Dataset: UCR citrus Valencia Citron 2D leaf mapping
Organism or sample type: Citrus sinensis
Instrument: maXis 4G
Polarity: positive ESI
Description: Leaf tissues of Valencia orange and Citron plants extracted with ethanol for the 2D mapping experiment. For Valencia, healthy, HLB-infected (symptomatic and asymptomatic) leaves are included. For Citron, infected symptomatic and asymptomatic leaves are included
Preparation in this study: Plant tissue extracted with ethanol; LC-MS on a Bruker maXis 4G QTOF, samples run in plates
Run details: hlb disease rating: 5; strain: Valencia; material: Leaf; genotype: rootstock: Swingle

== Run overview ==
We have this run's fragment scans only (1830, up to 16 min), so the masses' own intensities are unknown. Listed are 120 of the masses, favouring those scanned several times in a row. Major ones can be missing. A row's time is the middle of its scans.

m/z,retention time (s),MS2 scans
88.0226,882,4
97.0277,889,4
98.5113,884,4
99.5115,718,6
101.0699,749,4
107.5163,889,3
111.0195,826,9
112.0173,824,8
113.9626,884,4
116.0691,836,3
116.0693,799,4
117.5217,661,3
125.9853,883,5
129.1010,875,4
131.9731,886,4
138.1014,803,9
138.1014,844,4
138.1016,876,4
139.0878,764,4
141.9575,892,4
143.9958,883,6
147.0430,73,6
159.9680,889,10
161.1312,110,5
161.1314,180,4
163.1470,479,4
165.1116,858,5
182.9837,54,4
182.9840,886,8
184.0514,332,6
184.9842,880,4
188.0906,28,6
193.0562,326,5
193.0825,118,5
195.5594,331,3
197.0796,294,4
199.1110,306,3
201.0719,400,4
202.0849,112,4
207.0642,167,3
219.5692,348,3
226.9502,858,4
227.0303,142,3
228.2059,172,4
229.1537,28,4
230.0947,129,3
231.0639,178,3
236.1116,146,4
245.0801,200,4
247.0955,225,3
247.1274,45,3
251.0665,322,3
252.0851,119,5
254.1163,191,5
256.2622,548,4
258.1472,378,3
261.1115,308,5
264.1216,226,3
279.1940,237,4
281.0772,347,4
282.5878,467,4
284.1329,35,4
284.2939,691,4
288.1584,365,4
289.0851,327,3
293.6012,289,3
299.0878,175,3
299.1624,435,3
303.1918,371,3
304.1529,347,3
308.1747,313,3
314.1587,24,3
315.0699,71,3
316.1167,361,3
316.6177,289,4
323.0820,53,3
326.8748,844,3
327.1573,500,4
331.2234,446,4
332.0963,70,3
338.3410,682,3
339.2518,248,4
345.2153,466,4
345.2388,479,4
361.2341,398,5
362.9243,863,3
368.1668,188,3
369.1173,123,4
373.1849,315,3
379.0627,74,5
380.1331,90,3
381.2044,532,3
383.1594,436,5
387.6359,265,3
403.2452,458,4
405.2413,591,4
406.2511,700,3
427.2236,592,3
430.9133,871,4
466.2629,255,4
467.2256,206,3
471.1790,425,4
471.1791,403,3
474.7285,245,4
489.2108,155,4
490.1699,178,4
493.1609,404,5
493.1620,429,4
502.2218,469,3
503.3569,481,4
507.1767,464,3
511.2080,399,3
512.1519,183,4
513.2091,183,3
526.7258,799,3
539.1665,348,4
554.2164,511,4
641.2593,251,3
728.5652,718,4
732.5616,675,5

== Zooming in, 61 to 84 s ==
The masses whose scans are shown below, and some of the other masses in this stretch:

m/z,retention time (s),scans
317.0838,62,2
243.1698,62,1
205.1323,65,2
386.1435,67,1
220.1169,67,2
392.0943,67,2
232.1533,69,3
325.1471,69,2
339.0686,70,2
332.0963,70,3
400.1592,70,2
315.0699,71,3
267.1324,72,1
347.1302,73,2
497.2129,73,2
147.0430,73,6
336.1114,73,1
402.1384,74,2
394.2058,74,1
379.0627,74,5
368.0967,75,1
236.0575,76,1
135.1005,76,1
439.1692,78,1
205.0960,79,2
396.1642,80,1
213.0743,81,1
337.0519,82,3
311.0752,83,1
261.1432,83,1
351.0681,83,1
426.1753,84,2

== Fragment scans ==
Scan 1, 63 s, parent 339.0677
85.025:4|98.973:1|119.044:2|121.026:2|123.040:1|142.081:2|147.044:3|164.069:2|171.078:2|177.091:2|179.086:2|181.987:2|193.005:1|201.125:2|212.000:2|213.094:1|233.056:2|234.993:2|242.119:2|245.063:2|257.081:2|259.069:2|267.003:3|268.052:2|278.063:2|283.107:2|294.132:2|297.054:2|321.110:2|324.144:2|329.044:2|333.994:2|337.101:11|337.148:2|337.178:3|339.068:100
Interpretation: Composition C13H16NaO9+; not identified further. This ion alone may not settle the call.

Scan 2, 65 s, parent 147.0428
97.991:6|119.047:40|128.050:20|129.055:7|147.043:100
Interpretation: Composition C9H7O2+; not identified further. A better scan would help confirm this.

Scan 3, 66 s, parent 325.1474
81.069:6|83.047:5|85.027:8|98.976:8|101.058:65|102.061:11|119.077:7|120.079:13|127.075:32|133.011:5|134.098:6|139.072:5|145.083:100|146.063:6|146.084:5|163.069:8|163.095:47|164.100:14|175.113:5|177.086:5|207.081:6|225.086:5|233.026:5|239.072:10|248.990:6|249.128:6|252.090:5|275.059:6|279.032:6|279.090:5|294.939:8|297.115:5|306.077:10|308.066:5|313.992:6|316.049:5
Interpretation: Neutral losses: C6H10O5 to 163.095, C6H12O6 to 145.083. By mass alone: 127.075 C7H11O2+, 81.069 C6H9+. No confident formula. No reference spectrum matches.

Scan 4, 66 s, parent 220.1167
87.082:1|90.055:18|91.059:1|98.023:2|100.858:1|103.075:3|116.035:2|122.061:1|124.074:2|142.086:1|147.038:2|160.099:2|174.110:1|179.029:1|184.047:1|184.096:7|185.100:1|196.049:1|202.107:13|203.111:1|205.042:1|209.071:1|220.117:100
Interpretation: [M+H]+, C9H17NO5, CC(C)(CO)C(O)C(=O)NCCC(=O)O, pantothenic acid [level 2].
Fragment ions: 220.117 C9H18NO5+ precursor | 202.107 C9H16NO4+ loss of H2O | 184.096 C9H14NO3+ loss of 2 H2O | 174.110 C8H16NO3+ loss of CH2O2 | 142.086 C7H12NO2+ loss of C2H6O3 | 124.074 C7H10NO+ | 103.075 C5H11O2+ (piece *C(O)C(C)(C)CO) | 98.023 C4H4NO2+ | 90.055 C3H8NO2+ loss of C6H10O3

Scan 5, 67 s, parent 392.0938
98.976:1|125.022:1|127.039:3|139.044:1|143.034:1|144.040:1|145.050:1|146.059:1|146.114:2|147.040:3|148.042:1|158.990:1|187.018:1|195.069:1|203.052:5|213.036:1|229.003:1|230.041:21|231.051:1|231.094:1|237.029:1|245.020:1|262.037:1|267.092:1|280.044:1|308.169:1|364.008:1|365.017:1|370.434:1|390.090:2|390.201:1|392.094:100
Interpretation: C16H19NNaO9+; most likely C16H19NO9 as [M+Na]+. No structure assigned. A better scan would help confirm this. (p = 0.91).
Candidates for C16H19NO9 [M+Na]+, with the chance of each: 0.15 O=C(O)CC1(OC2OC(CO)C(O)C(O)C2O)C(=O)Nc2ccccc21 | 0.85 something else
Fragment ions: 392.094 C16H19NNaO9+ precursor | 280.044 C12H10NO7+ loss of C4H9NaO2 | 230.041 C10H9NNaO4+ loss of C6H10O5 | 147.040 C7H8NaO2+ | 146.059 C9H8NO+ | 127.039 C6H7O3+ | 125.022 C6H5O3+

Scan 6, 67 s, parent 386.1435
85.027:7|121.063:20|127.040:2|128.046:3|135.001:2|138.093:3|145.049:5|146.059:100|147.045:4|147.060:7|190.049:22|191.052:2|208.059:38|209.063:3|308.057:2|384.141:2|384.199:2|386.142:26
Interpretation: C17H24NO9+; most likely C17H23NO9 as [M+H]+. No structure assigned. A better scan would help confirm this. (p = 0.84).
Candidates for C17H23NO9 [M+H]+, with the chance of each: 0.17 NCCc1ccc(OC2OC(COC(=O)CC(=O)O)C(O)C(O)C2O)cc1 (in silico) | 0.83 something else
Fragment ions: 386.142 C17H24NO9+ precursor | 208.059 C10H10NO4+ loss of C7H14O5 | 190.049 C10H8NO3+ loss of C7H16O6 | 146.059 C9H8NO+ | 145.049 C6H9O4+ | 121.063 C8H9O+ | 85.027 C4H5O2+

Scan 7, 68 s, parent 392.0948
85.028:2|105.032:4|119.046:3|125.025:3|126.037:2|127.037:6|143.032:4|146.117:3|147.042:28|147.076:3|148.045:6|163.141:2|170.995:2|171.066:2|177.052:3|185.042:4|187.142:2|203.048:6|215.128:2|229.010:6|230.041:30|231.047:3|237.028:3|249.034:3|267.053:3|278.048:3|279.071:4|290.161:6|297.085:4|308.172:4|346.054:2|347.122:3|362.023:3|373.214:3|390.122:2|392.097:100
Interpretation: Neutral losses: C6H10O5 to 230.041. By mass alone: 85.028 C4H5O2+. No confident formula. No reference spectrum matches.

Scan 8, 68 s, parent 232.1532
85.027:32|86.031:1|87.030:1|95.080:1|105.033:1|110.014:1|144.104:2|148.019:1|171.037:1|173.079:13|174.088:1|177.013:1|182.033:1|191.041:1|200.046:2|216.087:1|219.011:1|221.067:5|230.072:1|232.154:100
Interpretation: Composition C11H22NO4+; not identified further. (p = 1.00).
Fragment ions: 232.154 C11H22NO4+ precursor | 173.079 C8H13O4+ loss of C3H9N | 85.027 C4H5O2+ loss of C7H17NO2

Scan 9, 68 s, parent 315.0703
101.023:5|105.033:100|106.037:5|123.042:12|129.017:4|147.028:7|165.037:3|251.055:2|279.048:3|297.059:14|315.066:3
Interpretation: [M+H]+ of C13H14O9; best candidate, uncertain: 2-benzoyloxy-3,4,5-trihydroxyhexanedioic acid, O=C(OC(C(=O)O)C(O)C(O)C(O)C(=O)O)c1ccccc1. (p = 0.65).
Candidates for C13H14O9 [M+H]+, with the chance of each: 0.65 2-benzoyloxy-3,4,5-trihydroxyhexanedioic acid, O=C(OC(C(=O)O)C(O)C(O)C(O)C(=O)O)c1ccccc1 | 0.35 something else
Fragment ions: 315.066 C13H15O9+ precursor | 297.059 C13H13O8+ loss of H2O | 147.028 C5H7O5+ loss of C8H8O4 | 123.042 C7H7O2+ loss of C6H8O7 | 105.033 C7H5O+ | 101.023 C4H5O3+

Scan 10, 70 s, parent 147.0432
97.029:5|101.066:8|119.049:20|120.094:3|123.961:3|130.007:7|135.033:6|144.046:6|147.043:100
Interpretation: Tentative composition C9H7O2+.

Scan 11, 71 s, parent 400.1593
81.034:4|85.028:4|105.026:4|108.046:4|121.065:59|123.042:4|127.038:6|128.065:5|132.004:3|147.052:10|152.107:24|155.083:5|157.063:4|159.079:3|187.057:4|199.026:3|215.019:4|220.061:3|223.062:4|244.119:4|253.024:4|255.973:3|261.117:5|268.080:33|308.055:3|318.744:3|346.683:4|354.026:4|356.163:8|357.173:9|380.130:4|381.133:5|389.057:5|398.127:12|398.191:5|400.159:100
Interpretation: Composition C18H26NO9+; not identified further. A better scan would help confirm this.

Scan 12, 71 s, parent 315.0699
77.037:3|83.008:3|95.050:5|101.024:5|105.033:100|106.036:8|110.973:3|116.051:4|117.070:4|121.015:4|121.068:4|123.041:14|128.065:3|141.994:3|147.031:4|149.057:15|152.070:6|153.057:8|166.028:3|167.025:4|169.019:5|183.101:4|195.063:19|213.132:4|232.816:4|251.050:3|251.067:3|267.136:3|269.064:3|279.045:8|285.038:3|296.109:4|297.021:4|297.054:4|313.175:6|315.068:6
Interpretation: Tentative composition C14H11N4O5+. (p = 0.58).
Fragment ions: 315.068 C14H11N4O5+ precursor | 105.033 C7H5O+ | 95.050 C6H7O+

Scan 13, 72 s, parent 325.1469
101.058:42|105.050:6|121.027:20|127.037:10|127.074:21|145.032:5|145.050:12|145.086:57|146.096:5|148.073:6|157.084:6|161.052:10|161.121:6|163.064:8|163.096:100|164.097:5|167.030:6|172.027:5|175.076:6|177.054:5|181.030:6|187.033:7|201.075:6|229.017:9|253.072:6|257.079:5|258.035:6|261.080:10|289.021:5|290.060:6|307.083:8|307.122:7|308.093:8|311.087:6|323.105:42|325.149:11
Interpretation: Tentative composition C13H25O9+. (p = 0.61).
Candidates for C13H24O9 [M+H]+, with the chance of each: 0.05 COC(=O)CC(CC(C)O)OC1OC(CO)C(O)C(O)C1O | 0.05 COC(CC=O)C(OC1OC(CO)C(O)C(O)C1O)C(C)O | 0.04 CC1OC(CO)C(OC2OC(CO)C(O)C(O)C2O)CC1O | 0.86 something else
Fragment ions: 325.149 C13H25O9+ precursor | 177.054 C10H9O3+ | 163.096 C7H15O4+ loss of C6H10O5 | 157.084 C8H13O3+ loss of C5H12O6 | 145.086 C7H13O3+ loss of C6H12O6 | 145.050 C6H9O4+ loss of C7H16O5 | 127.074 C7H11O2+ loss of C6H14O7 | 121.027 C7H5O2+ | 101.058 C5H9O2+

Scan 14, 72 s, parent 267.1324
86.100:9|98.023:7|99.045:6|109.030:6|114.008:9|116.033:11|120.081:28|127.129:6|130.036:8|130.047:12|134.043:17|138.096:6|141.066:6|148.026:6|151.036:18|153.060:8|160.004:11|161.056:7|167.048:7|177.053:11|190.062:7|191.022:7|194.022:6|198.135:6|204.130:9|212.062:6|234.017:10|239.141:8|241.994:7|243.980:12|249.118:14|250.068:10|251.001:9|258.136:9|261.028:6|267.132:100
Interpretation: Tentative composition C13H19N2O4+. A better scan would help confirm this.

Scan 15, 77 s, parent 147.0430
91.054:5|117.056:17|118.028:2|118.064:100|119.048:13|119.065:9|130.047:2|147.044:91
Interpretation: Tentative composition C9H7O2+.

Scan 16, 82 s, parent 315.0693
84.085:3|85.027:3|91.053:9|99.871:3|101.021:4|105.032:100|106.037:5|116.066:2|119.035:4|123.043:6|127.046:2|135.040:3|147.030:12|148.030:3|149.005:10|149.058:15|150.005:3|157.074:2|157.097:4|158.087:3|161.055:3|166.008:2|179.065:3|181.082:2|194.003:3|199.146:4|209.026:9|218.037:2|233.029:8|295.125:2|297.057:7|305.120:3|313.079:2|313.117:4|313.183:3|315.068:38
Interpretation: [M+H]+ of C13H14O9; best candidate, uncertain: 2-benzoyloxy-3,4,5-trihydroxyhexanedioic acid, O=C(OC(C(=O)O)C(O)C(O)C(O)C(=O)O)c1ccccc1. A better scan would help confirm this. (p = 0.59).
Candidates for C13H14O9 [M+H]+, with the chance of each: 0.59 2-benzoyloxy-3,4,5-trihydroxyhexanedioic acid, O=C(OC(C(=O)O)C(O)C(O)C(O)C(=O)O)c1ccccc1 | 0.41 something else
Fragment ions: 315.068 C13H15O9+ precursor | 297.057 C13H13O8+ loss of H2O | 233.029 C8H9O8+ loss of C5H6O | 209.026 C6H9O8+ loss of C7H6O | 149.058 C9H9O2+ loss of C4H6O7 | 123.043 C7H7O2+ loss of C6H8O7 | 105.032 C7H5O+ | 101.021 C4H5O3+ | 91.053 C7H7+

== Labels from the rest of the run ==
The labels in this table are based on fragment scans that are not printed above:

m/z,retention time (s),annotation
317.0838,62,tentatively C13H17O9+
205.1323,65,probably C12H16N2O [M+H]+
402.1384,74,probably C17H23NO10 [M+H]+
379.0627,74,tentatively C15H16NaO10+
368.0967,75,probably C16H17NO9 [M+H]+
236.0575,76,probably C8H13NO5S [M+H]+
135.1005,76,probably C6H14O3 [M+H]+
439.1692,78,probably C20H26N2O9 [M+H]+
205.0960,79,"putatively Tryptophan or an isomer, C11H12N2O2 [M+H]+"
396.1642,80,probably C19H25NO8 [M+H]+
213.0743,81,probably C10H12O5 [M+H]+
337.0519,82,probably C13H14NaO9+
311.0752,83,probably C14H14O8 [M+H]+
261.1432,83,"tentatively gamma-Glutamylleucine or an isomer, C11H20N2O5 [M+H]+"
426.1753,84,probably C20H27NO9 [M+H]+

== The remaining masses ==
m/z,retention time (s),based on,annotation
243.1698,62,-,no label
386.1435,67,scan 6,probably C17H23NO9 [M+H]+
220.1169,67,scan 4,"putatively pantothenic acid, C9H17NO5 [M+H]+"
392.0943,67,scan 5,probably C16H19NO9 [M+Na]+
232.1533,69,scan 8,C11H22NO4+
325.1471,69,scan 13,tentatively C13H25O9+
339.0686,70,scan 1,probably C13H16NaO9+
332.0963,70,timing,probably [M+NH4]+ of the molecule that gives 315.0699 (C13H14O9)
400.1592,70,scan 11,probably C18H26NO9+
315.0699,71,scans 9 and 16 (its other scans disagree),"tentatively 2-benzoyloxy-3,4,5-trihydroxyhexanedioic acid, C13H14O9 [M+H]+"
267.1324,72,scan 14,tentatively C13H19N2O4+
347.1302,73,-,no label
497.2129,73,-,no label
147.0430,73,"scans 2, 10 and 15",probably C9H7O2+
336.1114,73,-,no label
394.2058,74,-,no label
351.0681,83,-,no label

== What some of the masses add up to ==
- At 71 s, 2 masses probably come from one molecule, tentatively 2-benzoyloxy-3,4,5-trihydroxyhexanedioic acid (C13H14O9): 315.0699 [M+H]+ and 332.0963 [M+NH4]+.